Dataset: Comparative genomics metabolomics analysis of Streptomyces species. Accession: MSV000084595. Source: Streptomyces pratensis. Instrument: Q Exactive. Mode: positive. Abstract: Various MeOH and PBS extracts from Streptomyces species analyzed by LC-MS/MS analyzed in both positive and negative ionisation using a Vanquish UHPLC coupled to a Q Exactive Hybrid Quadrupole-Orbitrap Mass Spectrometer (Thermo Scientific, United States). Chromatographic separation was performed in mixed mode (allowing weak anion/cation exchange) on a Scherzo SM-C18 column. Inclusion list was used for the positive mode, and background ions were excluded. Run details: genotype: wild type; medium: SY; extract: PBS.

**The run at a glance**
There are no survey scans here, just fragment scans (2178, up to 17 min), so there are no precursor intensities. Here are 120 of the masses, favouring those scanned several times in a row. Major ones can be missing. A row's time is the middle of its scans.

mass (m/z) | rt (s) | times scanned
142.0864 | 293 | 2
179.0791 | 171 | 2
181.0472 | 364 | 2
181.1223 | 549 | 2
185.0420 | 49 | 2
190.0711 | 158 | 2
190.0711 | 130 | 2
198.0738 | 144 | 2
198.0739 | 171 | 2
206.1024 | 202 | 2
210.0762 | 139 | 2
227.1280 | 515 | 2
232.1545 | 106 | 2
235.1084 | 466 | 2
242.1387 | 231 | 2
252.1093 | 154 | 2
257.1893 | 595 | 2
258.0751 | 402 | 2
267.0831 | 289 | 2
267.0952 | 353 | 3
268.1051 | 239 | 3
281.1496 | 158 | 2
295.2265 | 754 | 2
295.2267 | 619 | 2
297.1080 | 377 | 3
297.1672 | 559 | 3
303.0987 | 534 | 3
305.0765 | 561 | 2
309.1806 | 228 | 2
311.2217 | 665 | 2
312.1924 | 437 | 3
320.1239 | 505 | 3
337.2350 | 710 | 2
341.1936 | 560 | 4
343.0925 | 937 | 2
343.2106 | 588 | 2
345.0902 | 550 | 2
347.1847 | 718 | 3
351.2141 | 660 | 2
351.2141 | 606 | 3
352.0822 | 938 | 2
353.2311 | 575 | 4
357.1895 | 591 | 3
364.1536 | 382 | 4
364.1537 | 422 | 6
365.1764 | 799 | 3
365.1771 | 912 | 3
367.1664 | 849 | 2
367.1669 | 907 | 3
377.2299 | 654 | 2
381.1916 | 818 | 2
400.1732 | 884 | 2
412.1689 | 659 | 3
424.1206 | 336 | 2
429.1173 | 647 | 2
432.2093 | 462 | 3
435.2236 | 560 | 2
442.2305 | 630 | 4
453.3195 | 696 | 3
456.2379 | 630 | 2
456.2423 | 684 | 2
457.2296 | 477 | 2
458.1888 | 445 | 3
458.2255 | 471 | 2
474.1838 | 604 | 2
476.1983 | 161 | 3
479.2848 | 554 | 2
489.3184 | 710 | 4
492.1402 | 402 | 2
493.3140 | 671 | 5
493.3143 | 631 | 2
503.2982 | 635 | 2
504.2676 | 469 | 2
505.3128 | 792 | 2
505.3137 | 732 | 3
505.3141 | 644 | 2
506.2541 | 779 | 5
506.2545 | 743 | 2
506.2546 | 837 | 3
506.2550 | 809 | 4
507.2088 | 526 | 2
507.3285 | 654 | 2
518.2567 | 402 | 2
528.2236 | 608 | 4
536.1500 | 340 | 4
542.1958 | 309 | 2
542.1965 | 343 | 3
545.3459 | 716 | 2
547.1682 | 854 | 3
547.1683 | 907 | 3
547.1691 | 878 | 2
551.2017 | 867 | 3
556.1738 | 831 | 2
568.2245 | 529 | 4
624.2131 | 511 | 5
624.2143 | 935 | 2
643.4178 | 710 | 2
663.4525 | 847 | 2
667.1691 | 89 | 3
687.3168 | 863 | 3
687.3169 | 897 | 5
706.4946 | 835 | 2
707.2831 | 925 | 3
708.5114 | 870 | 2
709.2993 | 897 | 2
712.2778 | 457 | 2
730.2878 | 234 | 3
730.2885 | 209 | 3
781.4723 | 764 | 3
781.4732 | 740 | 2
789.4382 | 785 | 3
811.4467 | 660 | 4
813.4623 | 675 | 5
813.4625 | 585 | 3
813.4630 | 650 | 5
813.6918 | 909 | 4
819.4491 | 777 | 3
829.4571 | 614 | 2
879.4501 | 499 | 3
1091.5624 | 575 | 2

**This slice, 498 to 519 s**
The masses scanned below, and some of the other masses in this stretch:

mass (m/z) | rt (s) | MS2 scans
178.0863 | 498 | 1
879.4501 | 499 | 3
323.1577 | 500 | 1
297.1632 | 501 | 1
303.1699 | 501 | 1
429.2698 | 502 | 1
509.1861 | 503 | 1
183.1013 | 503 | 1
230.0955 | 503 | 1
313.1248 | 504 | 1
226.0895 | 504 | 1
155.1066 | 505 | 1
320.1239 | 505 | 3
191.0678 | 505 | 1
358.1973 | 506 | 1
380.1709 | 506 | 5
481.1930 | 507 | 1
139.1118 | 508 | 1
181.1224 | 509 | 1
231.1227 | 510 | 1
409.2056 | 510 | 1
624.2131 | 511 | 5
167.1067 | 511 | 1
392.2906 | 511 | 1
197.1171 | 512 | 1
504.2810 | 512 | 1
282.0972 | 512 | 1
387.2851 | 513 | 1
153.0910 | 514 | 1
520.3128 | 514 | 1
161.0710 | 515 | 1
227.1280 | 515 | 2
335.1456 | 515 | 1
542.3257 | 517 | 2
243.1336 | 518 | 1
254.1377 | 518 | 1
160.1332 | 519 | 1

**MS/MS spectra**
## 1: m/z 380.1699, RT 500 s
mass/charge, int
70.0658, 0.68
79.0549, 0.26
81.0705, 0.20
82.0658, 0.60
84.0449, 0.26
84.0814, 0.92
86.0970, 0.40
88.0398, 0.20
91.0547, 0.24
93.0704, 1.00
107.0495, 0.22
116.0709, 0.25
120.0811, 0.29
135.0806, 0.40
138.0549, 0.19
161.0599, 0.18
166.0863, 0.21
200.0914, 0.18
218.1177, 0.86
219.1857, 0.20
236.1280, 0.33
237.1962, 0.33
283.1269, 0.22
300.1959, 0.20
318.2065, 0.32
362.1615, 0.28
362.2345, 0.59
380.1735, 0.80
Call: Tentative composition C19H26NO7+.
Peak formulas, by exact mass: 70.0658: C4H8N+ | 79.0549: C6H7+ | 81.0705: C6H9+ | 82.0658: C5H8N+ | 84.0449: C4H6NO+ | 84.0814: C5H10N+ | 86.0970: C5H12N+ | 88.0398: C3H6NO2+ | 91.0547: C7H7+ | 93.0704: C7H9+ | 107.0495: C7H7O+ | 116.0709: C5H10NO2+ | 120.0811: C8H10N+ | 135.0806: C9H11O+ | 138.0549: C7H8NO2+ | 161.0599: C10H9O2+ | 166.0863: C9H12NO2+ | 200.0914: C9H14NO4+ | 218.1177: C13H16NO2+ | 236.1280: C13H18NO3+ | 362.1615: C19H24NO6+ | 380.1735: C19H26NO7+ precursor

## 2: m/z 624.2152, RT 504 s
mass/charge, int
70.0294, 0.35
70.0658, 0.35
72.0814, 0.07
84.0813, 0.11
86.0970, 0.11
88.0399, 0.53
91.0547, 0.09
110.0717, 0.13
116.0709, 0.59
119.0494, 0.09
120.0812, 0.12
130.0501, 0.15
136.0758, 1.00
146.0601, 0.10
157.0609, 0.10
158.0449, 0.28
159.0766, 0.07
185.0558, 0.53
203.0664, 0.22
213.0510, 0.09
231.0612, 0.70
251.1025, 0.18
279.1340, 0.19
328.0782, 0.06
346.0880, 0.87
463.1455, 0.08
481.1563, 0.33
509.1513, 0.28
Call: Ion C26H34N5O13+, likely [M+H]+ of C26H33N5O13; structure open.
Peak formulas, by exact mass: 70.0294: C3H4NO+ | 70.0658: C4H8N+ | 72.0814: C4H10N+ | 84.0813: C5H10N+ | 86.0970: C5H12N+ | 88.0399: C3H6NO2+ | 91.0547: C7H7+ | 110.0717: C5H8N3+ | 116.0709: C5H10NO2+ | 119.0494: C8H7O+ | 120.0812: C8H10N+ | 130.0501: C5H8NO3+ | 136.0758: C8H10NO+ | 146.0601: C9H8NO+ | 157.0609: C6H9N2O3+ | 158.0449: C6H8NO4+ | 159.0766: C6H11N2O3+ | 185.0558: C7H9N2O4+ | 203.0664: C7H11N2O5+ | 213.0510: C8H9N2O5+ | 231.0612: C8H11N2O6+ | 251.1025: C12H15N2O4+ | 279.1340: C14H19N2O4+ | 328.0782: C12H14N3O8+ | 346.0880: C12H16N3O9+ | 481.1563: C20H25N4O10+ | 509.1513: C21H25N4O11+

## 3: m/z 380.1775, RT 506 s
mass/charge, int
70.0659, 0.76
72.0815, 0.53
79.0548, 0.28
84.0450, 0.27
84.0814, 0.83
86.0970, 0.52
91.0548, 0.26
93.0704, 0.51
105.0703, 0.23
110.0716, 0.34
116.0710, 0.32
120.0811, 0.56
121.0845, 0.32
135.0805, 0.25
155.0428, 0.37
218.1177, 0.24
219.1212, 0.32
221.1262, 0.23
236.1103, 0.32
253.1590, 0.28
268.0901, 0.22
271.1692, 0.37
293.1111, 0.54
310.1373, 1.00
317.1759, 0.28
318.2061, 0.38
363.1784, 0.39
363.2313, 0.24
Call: Ion C16H27N3NaO6+, likely [M+Na]+ of C16H27N3O6; structure open. Another ion of the same compound would help confirm this.
Peak formulas, by exact mass: 70.0659: C4H8N+ | 72.0815: C4H10N+ | 79.0548: C6H7+ | 84.0450: C4H6NO+ | 84.0814: C5H10N+ | 86.0970: C5H12N+ | 91.0548: C7H7+ | 93.0704: C7H9+ | 105.0703: C8H9+ | 110.0716: C5H8N3+ | 116.0710: C5H10NO2+ | 120.0811: C8H10N+ | 135.0805: C9H11O+ | 155.0428: C4H8N2NaO3+ | 218.1177: C13H16NO2+ | 221.1262: C10H18N2NaO2+ | 268.0901: C9H15N3NaO5+ | 293.1111: C12H18N2NaO5+ | 310.1373: C12H21N3NaO5+ | 363.1784: C16H26N3NaO5+•

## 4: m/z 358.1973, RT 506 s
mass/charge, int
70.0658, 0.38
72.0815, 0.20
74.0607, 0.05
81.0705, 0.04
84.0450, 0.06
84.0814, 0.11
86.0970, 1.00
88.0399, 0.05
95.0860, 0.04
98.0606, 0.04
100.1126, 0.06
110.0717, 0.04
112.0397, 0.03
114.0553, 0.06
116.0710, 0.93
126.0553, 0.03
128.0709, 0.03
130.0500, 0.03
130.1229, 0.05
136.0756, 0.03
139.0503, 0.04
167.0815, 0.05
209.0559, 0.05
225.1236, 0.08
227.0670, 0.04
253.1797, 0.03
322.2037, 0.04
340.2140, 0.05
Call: Ion C16H28N3O6+, likely [M+H]+ of C16H27N3O6; structure open.
Peak formulas, by exact mass: 70.0658: C4H8N+ | 72.0815: C4H10N+ | 74.0607: C3H8NO+ | 84.0450: C4H6NO+ | 84.0814: C5H10N+ | 86.0970: C5H12N+ | 88.0399: C3H6NO2+ | 98.0606: C5H8NO+ | 100.1126: C6H14N+ | 114.0553: C5H8NO2+ | 116.0710: C5H10NO2+ | 130.1229: C7H16NO+ | 167.0815: C8H11N2O2+ | 225.1236: C11H17N2O3+
Possible structures for C16H27N3O6 [M+H]+ (probability): CCC(C)C(NC(=O)C(CO)NC(C)=O)C(=O)N1CCCC1C(=O)O (in silico), p=0.12 | not listed, p=0.88

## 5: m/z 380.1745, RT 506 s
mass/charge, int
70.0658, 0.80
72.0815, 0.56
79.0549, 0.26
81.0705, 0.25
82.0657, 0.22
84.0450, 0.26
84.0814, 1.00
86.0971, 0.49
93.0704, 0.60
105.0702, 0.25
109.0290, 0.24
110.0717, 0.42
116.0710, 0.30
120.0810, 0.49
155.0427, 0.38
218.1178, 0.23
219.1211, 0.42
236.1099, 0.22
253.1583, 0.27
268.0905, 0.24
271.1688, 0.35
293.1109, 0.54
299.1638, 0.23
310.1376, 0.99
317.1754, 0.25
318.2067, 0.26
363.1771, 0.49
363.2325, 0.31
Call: Small ions: 120.0810 C8H10N+, 116.0710 C5H10NO2+, 110.0717 C5H8N3+, 109.0290 C6H5O2+, 105.0702 C8H9+, 93.0704 C7H9+, 86.0971 C5H12N+, 84.0814 C5H10N+, 84.0450 C4H6NO+, 82.0657 C5H8N+, 81.0705 C6H9+, 79.0549 C6H7+, 70.0658 C4H8N+. No confident formula. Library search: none.

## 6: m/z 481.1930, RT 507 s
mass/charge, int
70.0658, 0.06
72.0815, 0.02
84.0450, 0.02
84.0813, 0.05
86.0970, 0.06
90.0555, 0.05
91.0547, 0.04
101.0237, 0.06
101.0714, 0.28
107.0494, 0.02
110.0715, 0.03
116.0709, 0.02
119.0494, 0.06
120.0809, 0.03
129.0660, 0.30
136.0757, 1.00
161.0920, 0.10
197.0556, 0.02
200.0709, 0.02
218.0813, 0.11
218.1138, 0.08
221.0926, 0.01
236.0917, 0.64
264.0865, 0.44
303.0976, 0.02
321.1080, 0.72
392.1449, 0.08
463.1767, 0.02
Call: Small ions: 161.0920 C6H13N2O3+, 136.0757 C8H10NO+, 129.0660 C5H9N2O2+, 101.0714 C4H9N2O+, 101.0237 C4H5O3+, 86.0970 C5H12N+, 70.0658 C4H8N+. Tentative formulas, best first: C21H29N4O9+, score 0.17. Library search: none.

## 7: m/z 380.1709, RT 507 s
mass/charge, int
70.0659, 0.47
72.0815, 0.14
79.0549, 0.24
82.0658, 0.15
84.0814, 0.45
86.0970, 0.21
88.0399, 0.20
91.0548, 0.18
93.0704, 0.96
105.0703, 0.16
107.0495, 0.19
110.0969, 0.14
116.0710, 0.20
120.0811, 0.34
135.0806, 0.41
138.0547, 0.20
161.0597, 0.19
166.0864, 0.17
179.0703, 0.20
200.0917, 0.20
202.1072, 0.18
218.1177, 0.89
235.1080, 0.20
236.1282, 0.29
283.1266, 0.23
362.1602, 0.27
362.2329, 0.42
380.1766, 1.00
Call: Precursor loses H2O to 362.1602, C6H10O5 to 218.1177. Small ions: 135.0806 C9H11O+, 120.0811 C8H10N+, 116.0710 C5H10NO2+, 110.0969 C7H12N+, 107.0495 C7H7O+, 105.0703 C8H9+, 93.0704 C7H9+, 91.0548 C7H7+, 88.0399 C3H6NO2+, 86.0970 C5H12N+, 84.0814 C5H10N+, 82.0658 C5H8N+, 79.0549 C6H7+. No confident formula. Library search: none.

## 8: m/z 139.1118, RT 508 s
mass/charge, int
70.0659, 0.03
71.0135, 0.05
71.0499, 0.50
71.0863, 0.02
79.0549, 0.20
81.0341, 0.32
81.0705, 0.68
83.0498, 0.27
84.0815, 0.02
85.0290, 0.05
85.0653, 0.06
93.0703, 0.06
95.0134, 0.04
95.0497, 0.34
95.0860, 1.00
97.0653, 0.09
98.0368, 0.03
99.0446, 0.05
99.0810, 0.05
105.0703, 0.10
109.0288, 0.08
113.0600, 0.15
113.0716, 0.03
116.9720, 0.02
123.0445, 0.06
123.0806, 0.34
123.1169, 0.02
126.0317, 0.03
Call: The ion is C9H15O+.
Peak formulas, by exact mass: 71.0499: C4H7O+ | 79.0549: C6H7+ | 81.0341: C5H5O+ | 81.0705: C6H9+ | 83.0498: C5H7O+ | 85.0653: C5H9O+ | 93.0703: C7H9+ | 95.0497: C6H7O+ | 95.0860: C7H11+ | 97.0653: C6H9O+ | 99.0810: C6H11O+ | 105.0703: C8H9+ | 123.0806: C8H11O+

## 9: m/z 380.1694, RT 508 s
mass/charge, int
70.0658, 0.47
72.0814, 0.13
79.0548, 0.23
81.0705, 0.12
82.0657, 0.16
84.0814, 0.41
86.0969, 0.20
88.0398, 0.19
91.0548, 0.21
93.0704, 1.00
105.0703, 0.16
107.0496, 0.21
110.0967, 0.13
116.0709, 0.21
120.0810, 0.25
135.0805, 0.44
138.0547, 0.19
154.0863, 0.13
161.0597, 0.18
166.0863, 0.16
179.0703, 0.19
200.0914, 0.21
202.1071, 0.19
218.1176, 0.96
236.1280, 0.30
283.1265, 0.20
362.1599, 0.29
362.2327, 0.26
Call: Precursor loses H2O to 362.1599, C6H10O5 to 218.1176. Tentative formulas, best first: C19H26NO7+, score 0.87. If right, neutral C19H25NO7, [M+H]+. Assuming C19H26NO7+: fragments: 362.1599 C19H24NO6+, 236.1280 C13H18NO3+, 218.1176 C13H16NO2+, 202.1071 C9H16NO4+, 200.0914 C9H14NO4+, 179.0703 C10H11O3+, 166.0863 C9H12NO2+, 161.0597 C10H9O2+, 154.0863 C8H12NO2+, 138.0547 C7H8NO2+, 135.0805 C9H11O+, 120.0810 C8H10N+, 116.0709 C5H10NO2+, 110.0967 C7H12N+, 107.0496 C7H7O+, 105.0703 C8H9+, 93.0704 C7H9+, 91.0548 C7H7+, 88.0398 C3H6NO2+, 86.0969 C5H12N+, 84.0814 C5H10N+, 82.0657 C5H8N+, 81.0705 C6H9+, 79.0548 C6H7+, 72.0814 C4H10N+, 70.0658 C4H8N+. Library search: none.

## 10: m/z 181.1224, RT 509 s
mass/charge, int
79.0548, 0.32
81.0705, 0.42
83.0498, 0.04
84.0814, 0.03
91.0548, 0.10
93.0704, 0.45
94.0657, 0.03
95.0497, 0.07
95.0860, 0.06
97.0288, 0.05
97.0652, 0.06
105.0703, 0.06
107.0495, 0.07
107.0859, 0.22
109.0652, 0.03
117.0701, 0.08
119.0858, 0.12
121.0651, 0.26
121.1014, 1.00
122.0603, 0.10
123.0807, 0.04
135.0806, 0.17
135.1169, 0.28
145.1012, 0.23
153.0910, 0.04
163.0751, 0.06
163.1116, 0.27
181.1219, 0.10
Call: Ion C11H17O2+, likely [M+H]+ of C11H16O2; structure open.
Peak formulas, by exact mass: 79.0548: C6H7+ | 81.0705: C6H9+ | 83.0498: C5H7O+ | 91.0548: C7H7+ | 93.0704: C7H9+ | 95.0497: C6H7O+ | 95.0860: C7H11+ | 97.0288: C5H5O2+ | 97.0652: C6H9O+ | 105.0703: C8H9+ | 107.0495: C7H7O+ | 107.0859: C8H11+ | 117.0701: C9H9+ | 119.0858: C9H11+ | 121.0651: C8H9O+ | 121.1014: C9H13+ | 135.0806: C9H11O+ | 135.1169: C10H15+ | 145.1012: C11H13+ | 163.1116: C11H15O+ | 181.1219: C11H17O2+ precursor

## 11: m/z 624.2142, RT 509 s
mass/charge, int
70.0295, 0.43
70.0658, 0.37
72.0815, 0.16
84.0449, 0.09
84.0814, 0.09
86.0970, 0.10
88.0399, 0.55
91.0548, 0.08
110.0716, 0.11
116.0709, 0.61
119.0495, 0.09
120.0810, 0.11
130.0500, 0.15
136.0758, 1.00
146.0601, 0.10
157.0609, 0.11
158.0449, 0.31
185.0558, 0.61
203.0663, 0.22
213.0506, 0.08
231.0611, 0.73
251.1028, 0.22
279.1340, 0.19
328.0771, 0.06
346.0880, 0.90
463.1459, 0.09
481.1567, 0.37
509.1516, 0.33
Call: Ion C26H34N5O13+, likely [M+H]+ of C26H33N5O13; structure open.
Peak formulas, by exact mass: 70.0295: C3H4NO+ | 70.0658: C4H8N+ | 72.0815: C4H10N+ | 84.0449: C4H6NO+ | 84.0814: C5H10N+ | 86.0970: C5H12N+ | 88.0399: C3H6NO2+ | 91.0548: C7H7+ | 110.0716: C5H8N3+ | 116.0709: C5H10NO2+ | 119.0495: C8H7O+ | 120.0810: C8H10N+ | 130.0500: C5H8NO3+ | 136.0758: C8H10NO+ | 146.0601: C9H8NO+ | 157.0609: C6H9N2O3+ | 158.0449: C6H8NO4+ | 185.0558: C7H9N2O4+ | 203.0663: C7H11N2O5+ | 213.0506: C8H9N2O5+ | 231.0611: C8H11N2O6+ | 251.1028: C12H15N2O4+ | 279.1340: C14H19N2O4+ | 346.0880: C12H16N3O9+ | 481.1567: C20H25N4O10+ | 509.1516: C21H25N4O11+

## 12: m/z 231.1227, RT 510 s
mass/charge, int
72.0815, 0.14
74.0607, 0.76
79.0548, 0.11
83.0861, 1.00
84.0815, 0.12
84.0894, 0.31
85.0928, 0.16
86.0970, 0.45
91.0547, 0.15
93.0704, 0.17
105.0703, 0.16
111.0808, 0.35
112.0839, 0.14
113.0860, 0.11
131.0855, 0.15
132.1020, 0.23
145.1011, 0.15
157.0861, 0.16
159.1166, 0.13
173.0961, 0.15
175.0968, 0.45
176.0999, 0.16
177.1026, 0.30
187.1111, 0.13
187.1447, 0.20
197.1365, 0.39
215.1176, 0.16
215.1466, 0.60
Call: Precursor loses H2S to 197.1365. Small ions: 157.0861 C8H13O3+, 111.0808 C7H11O+, 93.0704 C7H9+, 86.0970 C5H12N+, 84.0815 C5H10N+, 83.0861 C6H11+, 79.0548 C6H7+, 74.0607 C3H8NO+, 72.0815 C4H10N+. No confident formula. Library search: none.

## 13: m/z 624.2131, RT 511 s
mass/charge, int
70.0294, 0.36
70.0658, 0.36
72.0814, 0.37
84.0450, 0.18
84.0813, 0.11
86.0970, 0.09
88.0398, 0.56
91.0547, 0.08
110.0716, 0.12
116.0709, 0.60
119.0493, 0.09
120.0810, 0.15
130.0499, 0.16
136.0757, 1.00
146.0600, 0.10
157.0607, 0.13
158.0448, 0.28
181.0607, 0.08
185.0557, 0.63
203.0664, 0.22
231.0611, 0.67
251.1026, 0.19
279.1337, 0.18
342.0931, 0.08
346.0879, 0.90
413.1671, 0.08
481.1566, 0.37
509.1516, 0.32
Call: Ion C26H34N5O13+, likely [M+H]+ of C26H33N5O13; structure open.
Peak formulas, by exact mass: 70.0294: C3H4NO+ | 70.0658: C4H8N+ | 72.0814: C4H10N+ | 84.0450: C4H6NO+ | 84.0813: C5H10N+ | 86.0970: C5H12N+ | 88.0398: C3H6NO2+ | 91.0547: C7H7+ | 110.0716: C5H8N3+ | 116.0709: C5H10NO2+ | 119.0493: C8H7O+ | 120.0810: C8H10N+ | 130.0499: C5H8NO3+ | 136.0757: C8H10NO+ | 146.0600: C9H8NO+ | 157.0607: C6H9N2O3+ | 158.0448: C6H8NO4+ | 181.0607: C8H9N2O3+ | 185.0557: C7H9N2O4+ | 203.0664: C7H11N2O5+ | 231.0611: C8H11N2O6+ | 251.1026: C12H15N2O4+ | 279.1337: C14H19N2O4+ | 346.0879: C12H16N3O9+ | 481.1566: C20H25N4O10+ | 509.1516: C21H25N4O11+

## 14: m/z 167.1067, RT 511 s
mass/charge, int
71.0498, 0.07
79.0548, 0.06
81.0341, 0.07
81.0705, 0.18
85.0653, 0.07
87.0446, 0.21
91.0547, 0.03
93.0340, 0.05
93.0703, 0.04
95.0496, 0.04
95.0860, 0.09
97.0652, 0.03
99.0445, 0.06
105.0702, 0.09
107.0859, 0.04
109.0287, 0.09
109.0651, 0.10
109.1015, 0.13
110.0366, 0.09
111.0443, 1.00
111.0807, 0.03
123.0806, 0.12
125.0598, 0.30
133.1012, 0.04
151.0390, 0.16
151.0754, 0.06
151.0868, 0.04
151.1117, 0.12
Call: Ion C10H15O2+, likely [M+H]+ of C10H14O2; structure open.
Peak formulas, by exact mass: 71.0498: C4H7O+ | 79.0548: C6H7+ | 81.0341: C5H5O+ | 81.0705: C6H9+ | 85.0653: C5H9O+ | 87.0446: C4H7O2+ | 93.0340: C6H5O+ | 95.0496: C6H7O+ | 95.0860: C7H11+ | 99.0445: C5H7O2+ | 105.0702: C8H9+ | 107.0859: C8H11+ | 109.0287: C6H5O2+ | 109.0651: C7H9O+ | 109.1015: C8H13+ | 111.0443: C6H7O2+ | 123.0806: C8H11O+ | 125.0598: C7H9O2+ | 151.0754: C9H11O2+

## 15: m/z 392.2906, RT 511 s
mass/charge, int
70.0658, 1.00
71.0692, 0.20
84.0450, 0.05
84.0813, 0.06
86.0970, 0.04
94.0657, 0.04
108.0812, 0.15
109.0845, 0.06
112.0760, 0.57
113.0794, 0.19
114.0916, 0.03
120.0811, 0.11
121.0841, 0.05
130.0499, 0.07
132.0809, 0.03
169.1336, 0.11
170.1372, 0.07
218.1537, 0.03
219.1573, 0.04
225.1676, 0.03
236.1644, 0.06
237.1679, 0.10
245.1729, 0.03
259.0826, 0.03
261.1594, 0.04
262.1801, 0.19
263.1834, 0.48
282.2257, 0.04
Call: Small ions: 169.1336 C9H17N2O+, 130.0499 C5H8NO3+, 120.0811 C8H10N+, 112.0760 C6H10NO+, 108.0812 C7H10N+, 84.0813 C5H10N+, 84.0450 C4H6NO+, 70.0658 C4H8N+. No confident formula. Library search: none.

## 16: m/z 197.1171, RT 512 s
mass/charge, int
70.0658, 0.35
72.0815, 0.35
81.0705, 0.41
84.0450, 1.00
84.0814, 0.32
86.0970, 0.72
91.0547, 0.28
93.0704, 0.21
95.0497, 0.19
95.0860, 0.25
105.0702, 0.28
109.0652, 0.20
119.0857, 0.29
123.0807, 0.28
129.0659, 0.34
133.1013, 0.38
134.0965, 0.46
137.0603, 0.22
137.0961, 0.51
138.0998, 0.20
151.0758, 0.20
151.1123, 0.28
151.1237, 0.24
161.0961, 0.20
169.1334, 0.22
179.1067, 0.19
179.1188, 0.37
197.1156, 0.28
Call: Precursor loses CH2O2 to 151.1123, C2H6O to 151.0758, C2H4O2 to 137.0961, CH2O2 + H2O to 133.1013. Small ions: 151.1237 C9H15N2+, 151.1123 C10H15O+, 151.0758 C9H11O2+, 137.0961 C9H13O+, 137.0603 C8H9O2+, 134.0965 C9H12N+, 133.1013 C10H13+, 129.0659 C5H9N2O2+, 123.0807 C8H11O+, 119.0857 C9H11+, 109.0652 C7H9O+, 105.0702 C8H9+, 95.0860 C7H11+, 95.0497 C6H7O+, 93.0704 C7H9+, 91.0547 C7H7+, 86.0970 C5H12N+, 81.0705 C6H9+, 72.0815 C4H10N+. No confident formula. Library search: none.

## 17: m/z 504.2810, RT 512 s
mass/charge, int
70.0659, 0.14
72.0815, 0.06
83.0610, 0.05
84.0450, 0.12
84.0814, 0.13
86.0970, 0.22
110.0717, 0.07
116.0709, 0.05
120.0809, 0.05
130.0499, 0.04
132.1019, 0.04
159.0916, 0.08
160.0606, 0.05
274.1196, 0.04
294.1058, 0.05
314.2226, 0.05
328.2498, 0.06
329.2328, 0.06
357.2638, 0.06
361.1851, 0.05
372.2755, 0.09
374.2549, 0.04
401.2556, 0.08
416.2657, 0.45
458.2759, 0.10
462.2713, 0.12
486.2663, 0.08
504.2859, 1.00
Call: Precursor loses C2H2O to 462.2713, CH2O2 to 458.2759, C6H8O6 to 328.2498. Small ions: 160.0606 C6H10NO4+, 159.0916 C10H11N2+, 132.1019 C6H14NO2+, 130.0499 C5H8NO3+, 120.0809 C8H10N+, 116.0709 C5H10NO2+, 110.0717 C5H8N3+, 86.0970 C5H12N+, 84.0814 C5H10N+, 84.0450 C4H6NO+, 83.0610 C4H7N2+, 72.0815 C4H10N+. No confident formula. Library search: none.

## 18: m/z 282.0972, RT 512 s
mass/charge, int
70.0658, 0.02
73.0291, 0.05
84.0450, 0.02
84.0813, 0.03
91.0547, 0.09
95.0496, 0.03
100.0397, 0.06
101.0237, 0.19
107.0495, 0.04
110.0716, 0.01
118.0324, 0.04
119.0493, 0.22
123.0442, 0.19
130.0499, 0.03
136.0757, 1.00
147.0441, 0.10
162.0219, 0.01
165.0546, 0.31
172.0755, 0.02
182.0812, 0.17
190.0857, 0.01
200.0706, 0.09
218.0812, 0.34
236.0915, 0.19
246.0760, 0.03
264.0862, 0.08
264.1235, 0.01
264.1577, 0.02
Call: Likely O=C(O)CCC(=O)NC(Cc1ccc(O)cc1)C(=O)O (C13H15NO6, [M+H]+).
Peak formulas, by exact mass: 73.0291: C3H5O2+ | 91.0547: C7H7+ benzyl/tropylium | 100.0397: C4H6NO2+ | 101.0237: C4H5O3+ | 107.0495: C7H7O+ hydroxybenzyl | 119.0493: C8H7O+ | 123.0442: C7H7O2+ | 136.0757: C8H10NO+ tyrosine immonium | 147.0441: C9H7O2+ | 165.0546: C9H9O3+ | 182.0812: C9H12NO3+ | 200.0706: C12H10NO2+ | 218.0812: C12H12NO3+ | 236.0915: C12H14NO4+ | 264.0862: C13H14NO5+
Possible structures for C13H15NO6 [M+H]+ (probability): O=C(O)CCC(=O)NC(Cc1ccc(O)cc1)C(=O)O, p=0.74 | not listed, p=0.26

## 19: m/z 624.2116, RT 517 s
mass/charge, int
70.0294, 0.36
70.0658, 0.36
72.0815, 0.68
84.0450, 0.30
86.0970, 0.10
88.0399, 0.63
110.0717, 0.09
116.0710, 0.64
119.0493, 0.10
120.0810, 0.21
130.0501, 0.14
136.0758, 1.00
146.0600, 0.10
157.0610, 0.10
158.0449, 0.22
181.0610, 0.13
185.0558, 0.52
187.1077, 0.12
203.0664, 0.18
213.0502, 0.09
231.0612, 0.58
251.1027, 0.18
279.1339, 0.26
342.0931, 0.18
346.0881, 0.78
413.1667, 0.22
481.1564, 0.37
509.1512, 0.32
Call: Ion C26H34N5O13+, likely [M+H]+ of C26H33N5O13; structure open.
Peak formulas, by exact mass: 70.0294: C3H4NO+ | 70.0658: C4H8N+ | 72.0815: C4H10N+ | 84.0450: C4H6NO+ | 86.0970: C5H12N+ | 88.0399: C3H6NO2+ | 110.0717: C5H8N3+ | 116.0710: C5H10NO2+ | 119.0493: C8H7O+ | 120.0810: C8H10N+ | 130.0501: C5H8NO3+ | 136.0758: C8H10NO+ | 146.0600: C9H8NO+ | 157.0610: C6H9N2O3+ | 158.0449: C6H8NO4+ | 181.0610: C8H9N2O3+ | 185.0558: C7H9N2O4+ | 187.1077: C8H15N2O3+ | 203.0664: C7H11N2O5+ | 213.0502: C8H9N2O5+ | 231.0612: C8H11N2O6+ | 251.1027: C12H15N2O4+ | 279.1339: C14H19N2O4+ | 346.0881: C12H16N3O9+ | 481.1564: C20H25N4O10+ | 509.1512: C21H25N4O11+

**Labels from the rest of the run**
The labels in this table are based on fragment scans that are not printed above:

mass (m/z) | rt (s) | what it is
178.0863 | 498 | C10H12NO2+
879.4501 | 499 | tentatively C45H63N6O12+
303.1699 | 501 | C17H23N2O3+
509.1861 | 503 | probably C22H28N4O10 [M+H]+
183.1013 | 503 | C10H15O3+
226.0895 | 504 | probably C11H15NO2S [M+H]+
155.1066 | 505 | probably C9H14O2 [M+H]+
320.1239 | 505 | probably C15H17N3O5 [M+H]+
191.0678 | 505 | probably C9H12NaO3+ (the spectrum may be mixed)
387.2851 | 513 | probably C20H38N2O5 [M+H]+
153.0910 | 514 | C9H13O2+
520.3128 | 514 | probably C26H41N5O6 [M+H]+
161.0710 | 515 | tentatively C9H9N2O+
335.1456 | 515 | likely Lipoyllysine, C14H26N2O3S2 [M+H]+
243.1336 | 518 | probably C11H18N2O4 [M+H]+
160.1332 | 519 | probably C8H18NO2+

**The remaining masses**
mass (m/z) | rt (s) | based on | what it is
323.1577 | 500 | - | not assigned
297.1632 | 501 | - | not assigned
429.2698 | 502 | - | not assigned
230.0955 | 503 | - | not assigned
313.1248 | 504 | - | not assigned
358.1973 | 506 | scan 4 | probably C16H27N3O6 [M+H]+
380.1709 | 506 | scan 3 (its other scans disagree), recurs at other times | probably C16H27N3O6 [M+Na]+ (perhaps background, or a peak's tail)
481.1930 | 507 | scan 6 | not assigned
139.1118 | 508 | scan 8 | C9H15O+
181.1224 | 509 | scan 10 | probably C11H16O2 [M+H]+
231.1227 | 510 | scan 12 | not assigned
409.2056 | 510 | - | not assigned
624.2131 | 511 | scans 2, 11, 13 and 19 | probably C26H33N5O13 [M+H]+
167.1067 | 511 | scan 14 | probably C10H14O2 [M+H]+
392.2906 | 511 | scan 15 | not assigned
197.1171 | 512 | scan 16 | not assigned
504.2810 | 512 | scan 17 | not assigned
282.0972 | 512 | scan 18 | likely O=C(O)CCC(=O)NC(Cc1ccc(O)cc1)C(=O)O, C13H15NO6 [M+H]+
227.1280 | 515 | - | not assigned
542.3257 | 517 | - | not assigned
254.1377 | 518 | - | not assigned